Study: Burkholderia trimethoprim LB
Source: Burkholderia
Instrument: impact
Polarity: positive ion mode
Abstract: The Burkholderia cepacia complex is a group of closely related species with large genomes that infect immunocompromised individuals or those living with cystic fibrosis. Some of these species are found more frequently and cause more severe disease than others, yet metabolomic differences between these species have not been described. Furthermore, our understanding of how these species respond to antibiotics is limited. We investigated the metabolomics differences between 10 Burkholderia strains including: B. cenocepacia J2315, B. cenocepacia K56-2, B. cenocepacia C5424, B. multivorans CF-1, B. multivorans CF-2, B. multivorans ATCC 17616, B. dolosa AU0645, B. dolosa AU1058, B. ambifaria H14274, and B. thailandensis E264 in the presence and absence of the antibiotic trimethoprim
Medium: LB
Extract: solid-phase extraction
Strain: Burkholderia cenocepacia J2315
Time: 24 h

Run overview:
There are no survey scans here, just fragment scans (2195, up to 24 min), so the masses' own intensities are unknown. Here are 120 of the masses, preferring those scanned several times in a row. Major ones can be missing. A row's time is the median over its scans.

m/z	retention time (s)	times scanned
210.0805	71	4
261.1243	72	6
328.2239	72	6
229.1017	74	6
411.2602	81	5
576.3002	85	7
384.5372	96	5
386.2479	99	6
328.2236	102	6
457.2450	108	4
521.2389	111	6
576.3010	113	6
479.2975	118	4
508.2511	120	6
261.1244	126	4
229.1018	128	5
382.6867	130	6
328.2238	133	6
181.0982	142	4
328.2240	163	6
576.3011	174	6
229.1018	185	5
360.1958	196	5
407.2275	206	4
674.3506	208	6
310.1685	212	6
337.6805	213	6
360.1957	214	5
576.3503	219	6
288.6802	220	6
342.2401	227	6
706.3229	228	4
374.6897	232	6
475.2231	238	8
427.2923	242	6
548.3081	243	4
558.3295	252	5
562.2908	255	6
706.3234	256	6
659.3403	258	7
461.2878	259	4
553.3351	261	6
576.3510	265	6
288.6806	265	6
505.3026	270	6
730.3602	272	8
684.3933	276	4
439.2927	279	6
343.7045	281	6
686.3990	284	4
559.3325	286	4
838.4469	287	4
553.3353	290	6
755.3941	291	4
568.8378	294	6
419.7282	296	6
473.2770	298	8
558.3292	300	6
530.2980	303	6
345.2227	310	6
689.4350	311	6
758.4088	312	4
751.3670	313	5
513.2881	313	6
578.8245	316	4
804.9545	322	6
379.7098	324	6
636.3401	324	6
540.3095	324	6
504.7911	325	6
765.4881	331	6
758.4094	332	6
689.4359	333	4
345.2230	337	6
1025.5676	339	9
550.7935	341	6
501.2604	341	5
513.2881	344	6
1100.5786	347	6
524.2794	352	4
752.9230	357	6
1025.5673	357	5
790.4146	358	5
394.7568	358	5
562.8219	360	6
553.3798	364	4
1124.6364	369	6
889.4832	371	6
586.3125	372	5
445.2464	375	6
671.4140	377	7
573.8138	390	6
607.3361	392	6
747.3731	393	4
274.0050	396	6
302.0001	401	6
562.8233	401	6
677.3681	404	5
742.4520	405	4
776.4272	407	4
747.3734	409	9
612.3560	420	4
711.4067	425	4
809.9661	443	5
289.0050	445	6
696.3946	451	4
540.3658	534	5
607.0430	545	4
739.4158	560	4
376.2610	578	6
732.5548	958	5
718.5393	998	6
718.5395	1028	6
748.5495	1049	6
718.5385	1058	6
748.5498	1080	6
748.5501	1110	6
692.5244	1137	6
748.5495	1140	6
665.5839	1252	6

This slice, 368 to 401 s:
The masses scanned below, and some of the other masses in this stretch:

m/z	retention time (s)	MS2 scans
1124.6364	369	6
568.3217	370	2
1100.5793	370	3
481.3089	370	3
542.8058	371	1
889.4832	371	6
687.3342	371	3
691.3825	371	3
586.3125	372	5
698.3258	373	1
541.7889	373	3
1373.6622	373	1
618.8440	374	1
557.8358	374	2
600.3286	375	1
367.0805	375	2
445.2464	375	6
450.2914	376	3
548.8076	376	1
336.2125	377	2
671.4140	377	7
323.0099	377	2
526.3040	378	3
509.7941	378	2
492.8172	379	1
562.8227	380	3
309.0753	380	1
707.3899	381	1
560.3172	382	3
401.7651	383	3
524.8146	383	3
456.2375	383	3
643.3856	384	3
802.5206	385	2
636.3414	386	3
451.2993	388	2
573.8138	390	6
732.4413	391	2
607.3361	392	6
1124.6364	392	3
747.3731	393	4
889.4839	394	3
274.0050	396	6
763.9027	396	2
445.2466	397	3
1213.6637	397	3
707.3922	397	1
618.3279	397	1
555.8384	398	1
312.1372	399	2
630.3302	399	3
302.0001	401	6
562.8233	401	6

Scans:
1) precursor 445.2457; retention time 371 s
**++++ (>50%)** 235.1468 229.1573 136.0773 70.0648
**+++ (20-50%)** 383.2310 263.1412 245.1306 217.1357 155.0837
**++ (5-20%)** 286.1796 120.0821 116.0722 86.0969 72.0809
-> Fragments with one fitting formula: 136.0773 C8H10NO+, 120.0821 C8H10N+, 116.0722 C5H10NO2+, 86.0969 C5H12N+, 72.0809 C4H10N+, 70.0648 C4H8N+. Commonly read as 136.0773 (tyrosine immonium), 70.0648 (proline immonium), though other structures fit.

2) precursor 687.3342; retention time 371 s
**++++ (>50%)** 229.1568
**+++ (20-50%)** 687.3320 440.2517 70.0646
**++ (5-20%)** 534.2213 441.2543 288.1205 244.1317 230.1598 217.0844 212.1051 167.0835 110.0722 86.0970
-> Fragments with one fitting formula: 86.0970 C5H12N+, 70.0646 C4H8N+. Commonly read as 70.0646 (proline immonium), though other structures fit.

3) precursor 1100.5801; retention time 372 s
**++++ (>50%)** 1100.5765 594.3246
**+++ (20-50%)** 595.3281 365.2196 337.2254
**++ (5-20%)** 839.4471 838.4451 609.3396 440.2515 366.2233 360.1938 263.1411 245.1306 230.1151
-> Composition C55H78N11O13+; not identified further. Class: Carboxylic acids and derivatives.
Annotated peaks: 1100.5765 = C55H78N11O13+ precursor; 263.1411 = C14H19N2O3+; 245.1306 = C14H17N2O2+

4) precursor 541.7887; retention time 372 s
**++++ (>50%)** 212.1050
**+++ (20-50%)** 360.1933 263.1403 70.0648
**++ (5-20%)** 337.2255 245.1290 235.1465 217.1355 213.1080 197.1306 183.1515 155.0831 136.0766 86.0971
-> Fragments with one fitting formula: 86.0971 C5H12N+, 70.0648 C4H8N+. Commonly read as 70.0648 (proline immonium), though other structures fit.

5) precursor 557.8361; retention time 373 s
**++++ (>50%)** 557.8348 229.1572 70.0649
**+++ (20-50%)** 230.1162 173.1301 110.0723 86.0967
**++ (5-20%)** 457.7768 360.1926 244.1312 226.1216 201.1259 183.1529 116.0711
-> Fragments with one fitting formula: 116.0711 C5H10NO2+, 86.0967 C5H12N+, 70.0649 C4H8N+. Commonly read as 86.0967 (leucine or isoleucine immonium), 70.0649 (proline immonium), though other structures fit.

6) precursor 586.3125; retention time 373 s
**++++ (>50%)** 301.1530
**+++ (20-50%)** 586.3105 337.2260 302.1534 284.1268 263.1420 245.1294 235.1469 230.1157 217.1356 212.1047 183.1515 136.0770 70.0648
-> Tentative composition C26H44N5O10+. This spectrum alone may not be enough to confirm it.
Annotated peaks: 586.3105 = C26H44N5O10+ precursor; 263.1420 = C14H19N2O3+; 245.1294 = C14H17N2O2+; 235.1469 = C13H19N2O2+; 230.1157 = C9H16N3O4+; 217.1356 = C13H17N2O+; 212.1047 = C9H14N3O3+; 136.0770 = C8H10NO+; 70.0648 = C4H8N+

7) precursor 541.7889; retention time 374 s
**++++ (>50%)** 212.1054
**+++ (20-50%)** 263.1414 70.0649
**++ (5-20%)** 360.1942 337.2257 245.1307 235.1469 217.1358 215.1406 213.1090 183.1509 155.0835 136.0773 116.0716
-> Fragments with one fitting formula: 136.0773 C8H10NO+, 116.0716 C5H10NO2+, 70.0649 C4H8N+. Commonly read as 136.0773 (tyrosine immonium), 70.0649 (proline immonium), though other structures fit.

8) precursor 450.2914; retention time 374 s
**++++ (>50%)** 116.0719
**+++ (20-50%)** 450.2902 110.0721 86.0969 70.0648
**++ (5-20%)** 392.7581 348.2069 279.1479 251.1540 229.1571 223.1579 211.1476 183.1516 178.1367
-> Fragments with one fitting formula: 116.0719 C5H10NO2+, 86.0969 C5H12N+, 70.0648 C4H8N+. Commonly read as 86.0969 (leucine or isoleucine immonium), 70.0648 (proline immonium), though other structures fit.

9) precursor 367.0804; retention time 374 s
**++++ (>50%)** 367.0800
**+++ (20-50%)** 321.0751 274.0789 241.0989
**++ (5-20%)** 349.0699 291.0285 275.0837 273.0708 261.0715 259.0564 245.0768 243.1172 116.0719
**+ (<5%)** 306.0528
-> C16H19N2O4S2+; most likely C16H18N2O4S2 as [M+H]+. No structure assigned.
Annotated peaks: 367.0800 = C16H19N2O4S2+ precursor; 349.0699 = C16H17N2O3S2+ loss of H2O; 321.0751 = C15H17N2O2S2+ loss of CH2O2; 306.0528 = C14H14N2O2S2+•; 291.0285 = C13H11N2O2S2+ loss of C3H8O2; 274.0789 = C14H14N2O2S+•; 273.0708 = C14H13N2O2S+ loss of C2H6O2S; 261.0715 = C13H13N2O2S+; 245.0768 = C13H13N2OS+; 241.0989 = C14H13N2O2+; 116.0719 = C5H10NO2+

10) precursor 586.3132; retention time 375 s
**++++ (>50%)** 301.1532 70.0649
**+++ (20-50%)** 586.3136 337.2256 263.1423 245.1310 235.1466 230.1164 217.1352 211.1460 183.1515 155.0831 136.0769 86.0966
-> Fragments with one fitting formula: 136.0769 C8H10NO+, 86.0966 C5H12N+, 70.0649 C4H8N+. Commonly read as 136.0769 (tyrosine immonium), 86.0966 (leucine or isoleucine immonium), 70.0649 (proline immonium), though other structures fit.

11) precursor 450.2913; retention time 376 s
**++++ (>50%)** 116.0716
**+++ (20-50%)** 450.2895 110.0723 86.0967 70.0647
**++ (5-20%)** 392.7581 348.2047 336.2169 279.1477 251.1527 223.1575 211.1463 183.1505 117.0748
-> Fragments with one fitting formula: 116.0716 C5H10NO2+, 86.0967 C5H12N+, 70.0647 C4H8N+. Commonly read as 86.0967 (leucine or isoleucine immonium), 70.0647 (proline immonium), though other structures fit.

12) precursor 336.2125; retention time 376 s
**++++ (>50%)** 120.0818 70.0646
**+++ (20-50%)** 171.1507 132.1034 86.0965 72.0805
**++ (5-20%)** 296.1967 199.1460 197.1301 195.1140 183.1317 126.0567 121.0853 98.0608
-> Fragments with one fitting formula: 171.1507 C9H19N2O+, 132.1034 C6H14NO2+, 126.0567 C6H8NO2+, 120.0818 C8H10N+, 86.0965 C5H12N+, 72.0805 C4H10N+, 70.0646 C4H8N+. Commonly read as 120.0818 (phenylalanine immonium), 86.0965 (leucine or isoleucine immonium), 70.0646 (proline immonium), though other structures fit. Formula candidates: C19H31NO2P+ 0.11.

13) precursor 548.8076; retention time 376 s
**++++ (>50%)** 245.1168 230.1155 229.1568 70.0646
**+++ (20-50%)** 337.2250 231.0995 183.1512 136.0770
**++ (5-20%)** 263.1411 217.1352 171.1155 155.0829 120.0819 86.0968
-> Fragments with one fitting formula: 136.0770 C8H10NO+, 120.0819 C8H10N+, 86.0968 C5H12N+, 70.0646 C4H8N+. Commonly read as 136.0770 (tyrosine immonium), 70.0646 (proline immonium), though other structures fit.

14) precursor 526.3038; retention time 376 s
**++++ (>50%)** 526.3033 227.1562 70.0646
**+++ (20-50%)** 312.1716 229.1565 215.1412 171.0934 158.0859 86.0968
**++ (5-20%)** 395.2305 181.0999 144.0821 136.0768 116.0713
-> Fragments with one fitting formula: 144.0821 C10H10N+, 116.0713 C5H10NO2+, 86.0968 C5H12N+, 70.0646 C4H8N+. Commonly read as 86.0968 (leucine or isoleucine immonium), 70.0646 (proline immonium), though other structures fit.

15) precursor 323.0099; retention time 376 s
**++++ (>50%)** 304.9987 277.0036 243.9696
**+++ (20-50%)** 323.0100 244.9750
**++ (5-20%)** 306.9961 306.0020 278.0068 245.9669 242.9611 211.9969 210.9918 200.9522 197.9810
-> C11H15O5S3+; most likely C11H14O5S3 as [M+H]+. No structure assigned.
Annotated peaks: 323.0100 = C11H15O5S3+ precursor; 304.9987 = C11H13O4S3+ loss of H2O; 277.0036 = C10H13O3S3+ loss of CH2O2; 243.9696 = C9H8O2S3+•; 242.9611 = C9H7O2S3+; 210.9918 = C6H11O2S3+; 200.9522 = C7H5OS3+

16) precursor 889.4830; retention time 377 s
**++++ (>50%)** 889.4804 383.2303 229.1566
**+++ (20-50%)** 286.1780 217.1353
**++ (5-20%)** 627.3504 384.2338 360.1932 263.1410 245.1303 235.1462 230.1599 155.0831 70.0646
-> Tentatively CCC(C)C(NC(=O)C1CCCN1C(=O)CNC(=O)C1CCCN1C(=O)C(Cc1ccccc1)NC(=O)C1CCCN1C(=O)C(Cc1ccc(O)cc1)NC(=O)C(N)C(C)C)C(=O)O or a related isomer (C46H64N8O10, [M+H]+). Class: Carboxylic acids and derivatives.
Chance of each structure for C46H64N8O10 [M+H]+: CCC(C)C(NC(=O)C1CCCN1C(=O)CNC(=O)C1CCCN1C(=O)C(Cc1ccccc1)NC(=O)C1CCCN1C(=O)C(Cc1ccc(O)cc1)NC(=O)C(N)C(C)C)C(=O)O 37%; CCC(C)C(NC(=O)C1CCCN1C(=O)CNC(=O)C1CCCN1C(=O)C(Cc1ccccc1)NC(=O)C1CCCN1C(=O)C(NC(=O)C(N)Cc1ccc(O)cc1)C(C)C)C(=O)O (in silico) 3%; something else 60%
Annotated peaks: 889.4804 = C46H65N8O10+ precursor; 263.1410 = C14H19N2O3+; 245.1303 = C14H17N2O2+; 235.1462 = C13H19N2O2+; 217.1353 = C13H17N2O+; 155.0831 = C7H11N2O2+; 70.0646 = C4H8N+

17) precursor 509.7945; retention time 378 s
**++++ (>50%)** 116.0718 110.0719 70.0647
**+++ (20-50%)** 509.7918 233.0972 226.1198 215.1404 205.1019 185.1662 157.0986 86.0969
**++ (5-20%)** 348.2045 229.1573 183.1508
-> Fragments with one fitting formula: 116.0718 C5H10NO2+, 86.0969 C5H12N+, 70.0647 C4H8N+. Commonly read as 86.0969 (leucine or isoleucine immonium), 70.0647 (proline immonium), though other structures fit.

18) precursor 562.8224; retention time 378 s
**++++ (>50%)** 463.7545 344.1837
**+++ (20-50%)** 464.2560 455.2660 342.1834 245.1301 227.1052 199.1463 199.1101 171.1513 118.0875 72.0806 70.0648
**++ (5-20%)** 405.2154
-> Fragments with one fitting formula: 171.1513 C9H19N2O+, 118.0875 C5H12NO2+, 72.0806 C4H10N+, 70.0648 C4H8N+. Commonly read as 70.0648 (proline immonium), though other structures fit.

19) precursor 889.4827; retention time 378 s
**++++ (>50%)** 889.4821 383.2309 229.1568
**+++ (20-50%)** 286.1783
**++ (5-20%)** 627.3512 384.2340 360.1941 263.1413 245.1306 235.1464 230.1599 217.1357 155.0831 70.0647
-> Tentatively CCC(C)C(NC(=O)C1CCCN1C(=O)CNC(=O)C1CCCN1C(=O)C(Cc1ccccc1)NC(=O)C1CCCN1C(=O)C(Cc1ccc(O)cc1)NC(=O)C(N)C(C)C)C(=O)O or a related isomer (C46H64N8O10, [M+H]+).
Chance of each structure for C46H64N8O10 [M+H]+: CCC(C)C(NC(=O)C1CCCN1C(=O)CNC(=O)C1CCCN1C(=O)C(Cc1ccccc1)NC(=O)C1CCCN1C(=O)C(Cc1ccc(O)cc1)NC(=O)C(N)C(C)C)C(=O)O 38%; something else 62%
Annotated peaks: 889.4821 = C46H65N8O10+ precursor; 263.1413 = C14H19N2O3+; 245.1306 = C14H17N2O2+; 235.1464 = C13H19N2O2+; 217.1357 = C13H17N2O+; 155.0831 = C7H11N2O2+; 70.0647 = C4H8N+

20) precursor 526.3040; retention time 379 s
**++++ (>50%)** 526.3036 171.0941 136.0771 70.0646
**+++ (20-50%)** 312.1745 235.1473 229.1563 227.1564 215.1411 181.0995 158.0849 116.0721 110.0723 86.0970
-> Fragments with one fitting formula: 136.0771 C8H10NO+, 116.0721 C5H10NO2+, 86.0970 C5H12N+, 70.0646 C4H8N+. Commonly read as 136.0771 (tyrosine immonium), 86.0970 (leucine or isoleucine immonium), 70.0646 (proline immonium), though other structures fit.

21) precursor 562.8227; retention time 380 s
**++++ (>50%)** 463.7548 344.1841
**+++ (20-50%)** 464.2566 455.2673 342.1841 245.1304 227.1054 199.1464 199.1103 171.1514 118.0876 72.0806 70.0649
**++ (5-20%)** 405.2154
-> Fragments with one fitting formula: 118.0876 C5H12NO2+, 72.0806 C4H10N+, 70.0649 C4H8N+. Commonly read as 70.0649 (proline immonium), though other structures fit.

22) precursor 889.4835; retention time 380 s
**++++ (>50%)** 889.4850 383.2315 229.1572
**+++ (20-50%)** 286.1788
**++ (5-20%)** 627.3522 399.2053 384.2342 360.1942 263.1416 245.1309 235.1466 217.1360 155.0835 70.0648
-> Tentatively CCC(C)C(NC(=O)C1CCCN1C(=O)CNC(=O)C1CCCN1C(=O)C(Cc1ccccc1)NC(=O)C1CCCN1C(=O)C(Cc1ccc(O)cc1)NC(=O)C(N)C(C)C)C(=O)O or a related isomer (C46H64N8O10, [M+H]+).
Chance of each structure for C46H64N8O10 [M+H]+: CCC(C)C(NC(=O)C1CCCN1C(=O)CNC(=O)C1CCCN1C(=O)C(Cc1ccccc1)NC(=O)C1CCCN1C(=O)C(Cc1ccc(O)cc1)NC(=O)C(N)C(C)C)C(=O)O 38%; something else 62%
Annotated peaks: 889.4850 = C46H65N8O10+ precursor; 263.1416 = C14H19N2O3+; 235.1466 = C13H19N2O2+; 217.1360 = C13H17N2O+; 155.0835 = C7H11N2O2+; 70.0648 = C4H8N+

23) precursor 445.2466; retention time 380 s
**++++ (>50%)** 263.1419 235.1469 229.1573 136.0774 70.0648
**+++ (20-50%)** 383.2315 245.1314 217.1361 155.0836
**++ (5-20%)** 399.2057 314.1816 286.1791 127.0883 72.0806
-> Neutral losses: C2H6O to 399.2057. Fragments with one fitting formula: 136.0774 C8H10NO+, 127.0883 C6H11N2O+, 72.0806 C4H10N+, 70.0648 C4H8N+. Commonly read as 136.0774 (tyrosine immonium), 70.0648 (proline immonium), though other structures fit.

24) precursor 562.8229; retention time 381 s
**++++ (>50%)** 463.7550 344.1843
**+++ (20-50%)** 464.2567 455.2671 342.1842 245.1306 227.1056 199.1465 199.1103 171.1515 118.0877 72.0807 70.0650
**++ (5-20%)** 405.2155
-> Fragments with one fitting formula: 118.0877 C5H12NO2+, 72.0807 C4H10N+, 70.0650 C4H8N+. Commonly read as 70.0650 (proline immonium), though other structures fit.

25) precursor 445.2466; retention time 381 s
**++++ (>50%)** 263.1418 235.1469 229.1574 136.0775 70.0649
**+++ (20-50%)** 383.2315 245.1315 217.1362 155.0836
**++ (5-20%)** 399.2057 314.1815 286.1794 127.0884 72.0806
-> Neutral losses: C2H6O to 399.2057. Fragments with one fitting formula: 136.0775 C8H10NO+, 127.0884 C6H11N2O+, 72.0806 C4H10N+, 70.0649 C4H8N+. Commonly read as 136.0775 (tyrosine immonium), 70.0649 (proline immonium), though other structures fit.

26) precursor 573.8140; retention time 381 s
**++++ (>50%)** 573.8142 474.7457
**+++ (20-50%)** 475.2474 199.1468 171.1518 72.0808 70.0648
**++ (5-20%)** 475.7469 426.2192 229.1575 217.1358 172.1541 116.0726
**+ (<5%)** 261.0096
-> Fragments with one fitting formula: 72.0808 C4H10N+, 70.0648 C4H8N+. Commonly read as 70.0648 (proline immonium), though other structures fit.

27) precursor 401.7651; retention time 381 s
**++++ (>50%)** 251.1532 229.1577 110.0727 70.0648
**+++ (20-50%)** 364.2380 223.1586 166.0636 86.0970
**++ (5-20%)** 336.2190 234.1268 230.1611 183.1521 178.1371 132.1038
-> Fragments with one fitting formula: 86.0970 C5H12N+, 70.0648 C4H8N+. Commonly read as 86.0970 (leucine or isoleucine immonium), 70.0648 (proline immonium), though other structures fit.

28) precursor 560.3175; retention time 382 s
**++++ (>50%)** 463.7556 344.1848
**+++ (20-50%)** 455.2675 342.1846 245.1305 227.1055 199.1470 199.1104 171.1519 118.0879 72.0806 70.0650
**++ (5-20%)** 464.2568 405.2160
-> Tentative composition C25H46N5O7S+. This spectrum alone may not be enough to confirm it.
Annotated peaks: 245.1305 = C14H17N2O2+; 199.1104 = C12H13N3+•; 118.0879 = C5H12NO2+; 72.0806 = C4H10N+; 70.0650 = C4H8N+

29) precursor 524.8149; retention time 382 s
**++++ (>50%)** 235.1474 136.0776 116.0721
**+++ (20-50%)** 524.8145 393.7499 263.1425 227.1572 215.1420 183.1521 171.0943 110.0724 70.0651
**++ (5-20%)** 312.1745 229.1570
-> Fragments with one fitting formula: 116.0721 C5H10NO2+, 70.0651 C4H8N+. Commonly read as 70.0651 (proline immonium), though other structures fit.

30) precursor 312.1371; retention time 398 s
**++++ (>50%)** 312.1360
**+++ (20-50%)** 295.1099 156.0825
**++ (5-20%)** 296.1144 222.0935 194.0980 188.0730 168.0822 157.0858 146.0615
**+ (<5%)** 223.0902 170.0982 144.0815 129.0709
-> Composition C17H18N3O3+; not identified further.
Annotated peaks: 312.1360 = C17H18N3O3+ precursor; 295.1099 = C17H15N2O3+ loss of NH3; 222.0935 = C15H12NO+ loss of C2H6N2O2; 194.0980 = C14H12N+; 170.0982 = C12H12N+; 168.0822 = C12H10N+; 156.0825 = C11H10N+; 146.0615 = C9H8NO+; 144.0815 = C10H10N+; 129.0709 = C10H9+

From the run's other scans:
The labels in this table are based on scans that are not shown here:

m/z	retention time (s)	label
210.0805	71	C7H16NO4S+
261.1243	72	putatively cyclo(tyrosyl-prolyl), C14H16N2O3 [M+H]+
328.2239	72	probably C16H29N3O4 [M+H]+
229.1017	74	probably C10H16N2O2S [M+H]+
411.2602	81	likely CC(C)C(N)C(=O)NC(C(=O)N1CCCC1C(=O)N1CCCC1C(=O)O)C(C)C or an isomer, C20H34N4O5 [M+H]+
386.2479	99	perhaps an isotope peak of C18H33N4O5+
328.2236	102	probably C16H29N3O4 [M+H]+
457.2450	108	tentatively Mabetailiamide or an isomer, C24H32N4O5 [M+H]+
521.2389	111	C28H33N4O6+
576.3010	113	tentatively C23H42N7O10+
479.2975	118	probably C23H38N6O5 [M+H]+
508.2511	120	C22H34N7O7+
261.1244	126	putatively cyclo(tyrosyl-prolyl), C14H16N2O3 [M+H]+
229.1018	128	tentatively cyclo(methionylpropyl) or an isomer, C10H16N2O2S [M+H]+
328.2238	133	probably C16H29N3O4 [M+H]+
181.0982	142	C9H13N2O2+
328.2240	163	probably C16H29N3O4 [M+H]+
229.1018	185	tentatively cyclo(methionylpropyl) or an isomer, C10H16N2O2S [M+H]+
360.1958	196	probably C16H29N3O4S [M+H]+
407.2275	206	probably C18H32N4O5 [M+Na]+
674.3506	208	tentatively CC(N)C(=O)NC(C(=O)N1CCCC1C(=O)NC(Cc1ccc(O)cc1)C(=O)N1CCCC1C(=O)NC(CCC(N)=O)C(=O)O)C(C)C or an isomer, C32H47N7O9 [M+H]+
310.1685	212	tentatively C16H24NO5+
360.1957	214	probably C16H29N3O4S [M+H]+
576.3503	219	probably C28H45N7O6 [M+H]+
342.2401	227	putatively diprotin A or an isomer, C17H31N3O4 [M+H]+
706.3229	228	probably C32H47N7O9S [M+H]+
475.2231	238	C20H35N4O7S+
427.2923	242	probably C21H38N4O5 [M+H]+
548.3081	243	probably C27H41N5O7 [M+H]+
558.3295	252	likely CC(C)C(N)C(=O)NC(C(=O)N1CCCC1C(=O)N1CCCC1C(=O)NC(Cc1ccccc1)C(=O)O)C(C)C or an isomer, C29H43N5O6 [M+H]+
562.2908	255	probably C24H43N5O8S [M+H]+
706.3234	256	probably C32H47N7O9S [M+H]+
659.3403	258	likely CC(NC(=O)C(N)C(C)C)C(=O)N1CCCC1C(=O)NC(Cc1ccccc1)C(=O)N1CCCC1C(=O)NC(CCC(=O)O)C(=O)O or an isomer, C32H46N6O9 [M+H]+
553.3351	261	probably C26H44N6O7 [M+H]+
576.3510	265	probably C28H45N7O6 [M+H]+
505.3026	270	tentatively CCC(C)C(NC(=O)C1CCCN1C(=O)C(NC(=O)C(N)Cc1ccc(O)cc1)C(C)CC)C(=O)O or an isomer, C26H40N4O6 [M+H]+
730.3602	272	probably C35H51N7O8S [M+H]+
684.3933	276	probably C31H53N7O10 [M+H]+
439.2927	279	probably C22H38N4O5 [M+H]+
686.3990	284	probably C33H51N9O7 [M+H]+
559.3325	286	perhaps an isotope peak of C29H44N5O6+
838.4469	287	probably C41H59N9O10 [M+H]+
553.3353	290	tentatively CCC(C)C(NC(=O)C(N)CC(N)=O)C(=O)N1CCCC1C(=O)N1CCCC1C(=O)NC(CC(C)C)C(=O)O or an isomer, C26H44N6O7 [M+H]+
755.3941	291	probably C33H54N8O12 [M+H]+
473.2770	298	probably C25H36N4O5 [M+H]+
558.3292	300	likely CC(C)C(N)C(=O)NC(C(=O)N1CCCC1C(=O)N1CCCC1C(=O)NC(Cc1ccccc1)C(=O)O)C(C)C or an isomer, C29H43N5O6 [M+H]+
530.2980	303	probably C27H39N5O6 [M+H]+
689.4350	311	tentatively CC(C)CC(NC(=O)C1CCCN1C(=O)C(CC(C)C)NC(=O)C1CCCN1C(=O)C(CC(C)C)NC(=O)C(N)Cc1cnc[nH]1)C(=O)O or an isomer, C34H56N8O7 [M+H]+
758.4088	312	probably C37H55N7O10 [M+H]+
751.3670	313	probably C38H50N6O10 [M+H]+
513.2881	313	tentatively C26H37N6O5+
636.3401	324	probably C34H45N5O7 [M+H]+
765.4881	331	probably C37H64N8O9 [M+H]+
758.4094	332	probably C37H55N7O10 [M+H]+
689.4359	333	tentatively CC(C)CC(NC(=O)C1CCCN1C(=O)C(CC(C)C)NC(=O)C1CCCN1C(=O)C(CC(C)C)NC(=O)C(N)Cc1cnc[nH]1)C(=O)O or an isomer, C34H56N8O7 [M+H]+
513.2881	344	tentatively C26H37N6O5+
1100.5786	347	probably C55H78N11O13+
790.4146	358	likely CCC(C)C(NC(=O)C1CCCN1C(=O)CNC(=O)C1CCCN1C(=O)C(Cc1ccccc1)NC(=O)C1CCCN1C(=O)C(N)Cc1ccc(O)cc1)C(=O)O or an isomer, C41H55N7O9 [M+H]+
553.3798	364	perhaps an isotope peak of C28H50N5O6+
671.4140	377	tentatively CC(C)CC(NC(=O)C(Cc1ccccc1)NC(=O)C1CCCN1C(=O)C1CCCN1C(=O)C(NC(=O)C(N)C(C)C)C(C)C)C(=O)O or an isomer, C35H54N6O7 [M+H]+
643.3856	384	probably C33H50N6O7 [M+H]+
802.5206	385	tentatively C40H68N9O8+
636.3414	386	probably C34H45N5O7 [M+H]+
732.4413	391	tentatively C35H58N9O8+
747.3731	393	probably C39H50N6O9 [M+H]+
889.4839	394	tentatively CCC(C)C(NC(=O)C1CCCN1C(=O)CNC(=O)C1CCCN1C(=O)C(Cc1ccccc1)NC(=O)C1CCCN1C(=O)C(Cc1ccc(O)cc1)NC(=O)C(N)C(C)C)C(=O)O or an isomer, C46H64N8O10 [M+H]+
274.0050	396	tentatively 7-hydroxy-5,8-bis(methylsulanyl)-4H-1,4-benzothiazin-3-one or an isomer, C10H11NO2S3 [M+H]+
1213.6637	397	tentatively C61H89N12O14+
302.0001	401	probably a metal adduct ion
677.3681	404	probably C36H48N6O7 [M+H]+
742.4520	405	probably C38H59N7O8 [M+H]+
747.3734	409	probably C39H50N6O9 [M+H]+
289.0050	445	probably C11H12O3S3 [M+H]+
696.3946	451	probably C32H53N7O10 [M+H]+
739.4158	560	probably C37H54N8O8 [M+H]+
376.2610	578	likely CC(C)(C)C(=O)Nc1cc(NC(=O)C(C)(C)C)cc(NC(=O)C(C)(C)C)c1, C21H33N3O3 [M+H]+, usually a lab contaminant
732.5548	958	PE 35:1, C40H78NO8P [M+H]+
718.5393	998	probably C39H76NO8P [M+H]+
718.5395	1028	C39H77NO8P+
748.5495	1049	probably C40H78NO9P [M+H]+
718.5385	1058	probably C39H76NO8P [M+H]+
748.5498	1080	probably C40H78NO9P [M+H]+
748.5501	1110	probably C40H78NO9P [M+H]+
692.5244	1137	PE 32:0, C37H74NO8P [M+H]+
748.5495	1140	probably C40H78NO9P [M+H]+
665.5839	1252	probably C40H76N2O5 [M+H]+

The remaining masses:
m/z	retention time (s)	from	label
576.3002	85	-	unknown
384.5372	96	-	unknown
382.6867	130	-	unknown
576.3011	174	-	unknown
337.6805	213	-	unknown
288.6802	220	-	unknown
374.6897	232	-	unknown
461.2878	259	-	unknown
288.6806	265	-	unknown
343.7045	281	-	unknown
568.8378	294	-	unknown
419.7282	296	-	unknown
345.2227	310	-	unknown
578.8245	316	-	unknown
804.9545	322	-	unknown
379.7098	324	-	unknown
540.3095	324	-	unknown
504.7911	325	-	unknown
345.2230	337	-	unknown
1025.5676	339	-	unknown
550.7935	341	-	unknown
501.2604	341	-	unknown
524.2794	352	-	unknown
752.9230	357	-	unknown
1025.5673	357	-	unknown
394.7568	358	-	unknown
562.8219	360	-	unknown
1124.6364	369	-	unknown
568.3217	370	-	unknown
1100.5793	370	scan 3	C55H78N11O13+
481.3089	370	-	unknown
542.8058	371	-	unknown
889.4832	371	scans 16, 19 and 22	tentatively CCC(C)C(NC(=O)C1CCCN1C(=O)CNC(=O)C1CCCN1C(=O)C(Cc1ccccc1)NC(=O)C1CCCN1C(=O)C(Cc1ccc(O)cc1)NC(=O)C(N)C(C)C)C(=O)O or an isomer, C46H64N8O10 [M+H]+
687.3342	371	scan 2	unknown
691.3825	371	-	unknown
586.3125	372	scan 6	tentatively C26H44N5O10+
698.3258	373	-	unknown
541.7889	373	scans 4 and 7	unknown
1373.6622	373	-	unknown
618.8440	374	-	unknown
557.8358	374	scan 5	unknown
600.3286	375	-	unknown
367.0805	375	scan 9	probably C16H18N2O4S2 [M+H]+
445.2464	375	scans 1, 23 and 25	unknown
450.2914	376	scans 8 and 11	unknown
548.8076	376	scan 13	unknown
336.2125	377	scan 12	unknown
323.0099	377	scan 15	probably C11H14O5S3 [M+H]+
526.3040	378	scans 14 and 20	unknown
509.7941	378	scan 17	unknown
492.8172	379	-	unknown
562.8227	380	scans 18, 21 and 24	unknown
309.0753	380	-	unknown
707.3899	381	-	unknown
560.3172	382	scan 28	tentatively C25H46N5O7S+
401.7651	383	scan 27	unknown
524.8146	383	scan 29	unknown
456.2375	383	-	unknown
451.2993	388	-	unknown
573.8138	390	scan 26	unknown
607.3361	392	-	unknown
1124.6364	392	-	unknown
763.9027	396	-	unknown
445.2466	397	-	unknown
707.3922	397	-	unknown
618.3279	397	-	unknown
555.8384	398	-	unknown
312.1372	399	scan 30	C17H18N3O3+
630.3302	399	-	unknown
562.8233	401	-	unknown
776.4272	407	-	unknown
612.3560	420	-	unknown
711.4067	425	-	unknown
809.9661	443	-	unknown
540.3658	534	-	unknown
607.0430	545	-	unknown